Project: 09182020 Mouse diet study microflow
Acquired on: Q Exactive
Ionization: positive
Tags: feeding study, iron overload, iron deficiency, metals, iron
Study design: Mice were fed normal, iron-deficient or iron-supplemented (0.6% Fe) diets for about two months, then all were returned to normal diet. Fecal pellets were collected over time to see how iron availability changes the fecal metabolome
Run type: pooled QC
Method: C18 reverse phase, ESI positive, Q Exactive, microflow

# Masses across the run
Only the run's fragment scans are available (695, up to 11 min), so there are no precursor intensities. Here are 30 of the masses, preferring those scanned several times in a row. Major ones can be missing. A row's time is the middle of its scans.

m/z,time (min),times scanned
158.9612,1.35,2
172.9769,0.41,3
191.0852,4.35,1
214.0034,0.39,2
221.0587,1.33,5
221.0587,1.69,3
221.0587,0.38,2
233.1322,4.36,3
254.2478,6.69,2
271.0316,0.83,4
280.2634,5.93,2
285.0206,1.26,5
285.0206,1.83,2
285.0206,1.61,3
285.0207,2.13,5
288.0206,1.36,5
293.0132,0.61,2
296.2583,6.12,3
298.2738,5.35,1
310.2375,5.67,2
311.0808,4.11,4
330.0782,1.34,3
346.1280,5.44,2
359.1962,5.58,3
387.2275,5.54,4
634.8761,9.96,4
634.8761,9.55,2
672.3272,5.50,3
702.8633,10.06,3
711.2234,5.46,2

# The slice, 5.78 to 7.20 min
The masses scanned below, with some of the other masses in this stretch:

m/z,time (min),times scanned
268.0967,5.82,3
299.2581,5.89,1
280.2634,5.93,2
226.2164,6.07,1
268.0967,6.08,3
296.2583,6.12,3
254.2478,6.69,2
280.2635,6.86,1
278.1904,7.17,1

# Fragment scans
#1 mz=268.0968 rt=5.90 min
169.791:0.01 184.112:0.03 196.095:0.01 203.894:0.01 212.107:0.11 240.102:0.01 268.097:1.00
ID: Ion formula C16H14NO3+; adduct and structure open.
Peak formulas, by exact mass:
m/z 184.112 C13H14N+ (C3O3 lost)
m/z 212.107 C14H14NO+ (C2O2 lost)
m/z 240.102 C15H14NO2+ (CO lost)
m/z 268.097 precursor

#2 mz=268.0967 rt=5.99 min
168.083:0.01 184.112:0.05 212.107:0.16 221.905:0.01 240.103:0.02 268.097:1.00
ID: Ion formula C16H14NO3+; adduct and structure open.
Peak formulas, by exact mass:
m/z 184.112 C13H14N+ (C3O3 lost)
m/z 212.107 C14H14NO+ (C2O2 lost)
m/z 240.103 C15H14NO2+ (CO lost)
m/z 268.097 precursor

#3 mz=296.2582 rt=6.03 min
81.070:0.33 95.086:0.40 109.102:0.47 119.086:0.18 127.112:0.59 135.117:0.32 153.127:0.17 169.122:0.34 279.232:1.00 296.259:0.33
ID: Ion formula C18H34NO2+; adduct and structure open.
Peak formulas, by exact mass:
m/z 81.070 C6H9+
m/z 95.086 C7H11+
m/z 109.102 C8H13+
m/z 119.086 C9H11+
m/z 127.112 C8H15O+
m/z 135.117 C10H15+
m/z 153.127 C10H17O+
m/z 169.122 C10H17O2+
m/z 279.232 C18H31O2+ (NH3 lost)
m/z 296.259 precursor

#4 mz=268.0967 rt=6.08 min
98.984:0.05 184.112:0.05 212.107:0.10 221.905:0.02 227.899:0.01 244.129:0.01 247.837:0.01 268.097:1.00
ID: Ion formula C16H14NO3+; adduct and structure open.
Peak formulas, by exact mass:
m/z 184.112 C13H14N+ (C3O3 lost)
m/z 212.107 C14H14NO+ (C2O2 lost)
m/z 268.097 precursor

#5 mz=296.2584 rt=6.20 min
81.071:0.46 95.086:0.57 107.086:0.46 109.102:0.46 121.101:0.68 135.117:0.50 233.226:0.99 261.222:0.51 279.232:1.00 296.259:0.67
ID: Ion formula C18H34NO2+; adduct and structure open.
Peak formulas, by exact mass:
m/z 81.071 C6H9+
m/z 95.086 C7H11+
m/z 107.086 C8H11+
m/z 109.102 C8H13+
m/z 121.101 C9H13+
m/z 135.117 C10H15+
m/z 233.226 C17H29+ (CH5NO2 lost)
m/z 261.222 C18H29O+ (H2O + NH3 lost)
m/z 279.232 C18H31O2+ (NH3 lost)
m/z 296.259 precursor

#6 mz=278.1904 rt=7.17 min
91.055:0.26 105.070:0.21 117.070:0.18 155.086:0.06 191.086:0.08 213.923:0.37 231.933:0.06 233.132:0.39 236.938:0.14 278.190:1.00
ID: Ion formula C20H24N+; adduct and structure open.
Peak formulas, by exact mass:
m/z 91.055 C7H7+
m/z 105.070 C8H9+
m/z 117.070 C9H9+
m/z 155.086 C12H11+
m/z 191.086 C15H11+ (C5H13N lost)
m/z 233.132 C18H17+ (C2H7N lost)
m/z 278.190 precursor

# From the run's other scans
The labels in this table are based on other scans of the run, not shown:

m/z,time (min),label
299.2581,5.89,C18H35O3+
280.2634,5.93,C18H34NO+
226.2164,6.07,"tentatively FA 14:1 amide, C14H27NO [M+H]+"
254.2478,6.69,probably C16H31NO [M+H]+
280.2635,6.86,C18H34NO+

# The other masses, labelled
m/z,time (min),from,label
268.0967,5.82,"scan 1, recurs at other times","C16H14NO3+ (perhaps background, or a peak's tail)"
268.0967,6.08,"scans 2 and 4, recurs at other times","C16H14NO3+ (perhaps background, or a peak's tail)"
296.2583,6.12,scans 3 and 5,C18H34NO2+
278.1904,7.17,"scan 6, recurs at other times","C20H24N+ (perhaps background, or a peak's tail)"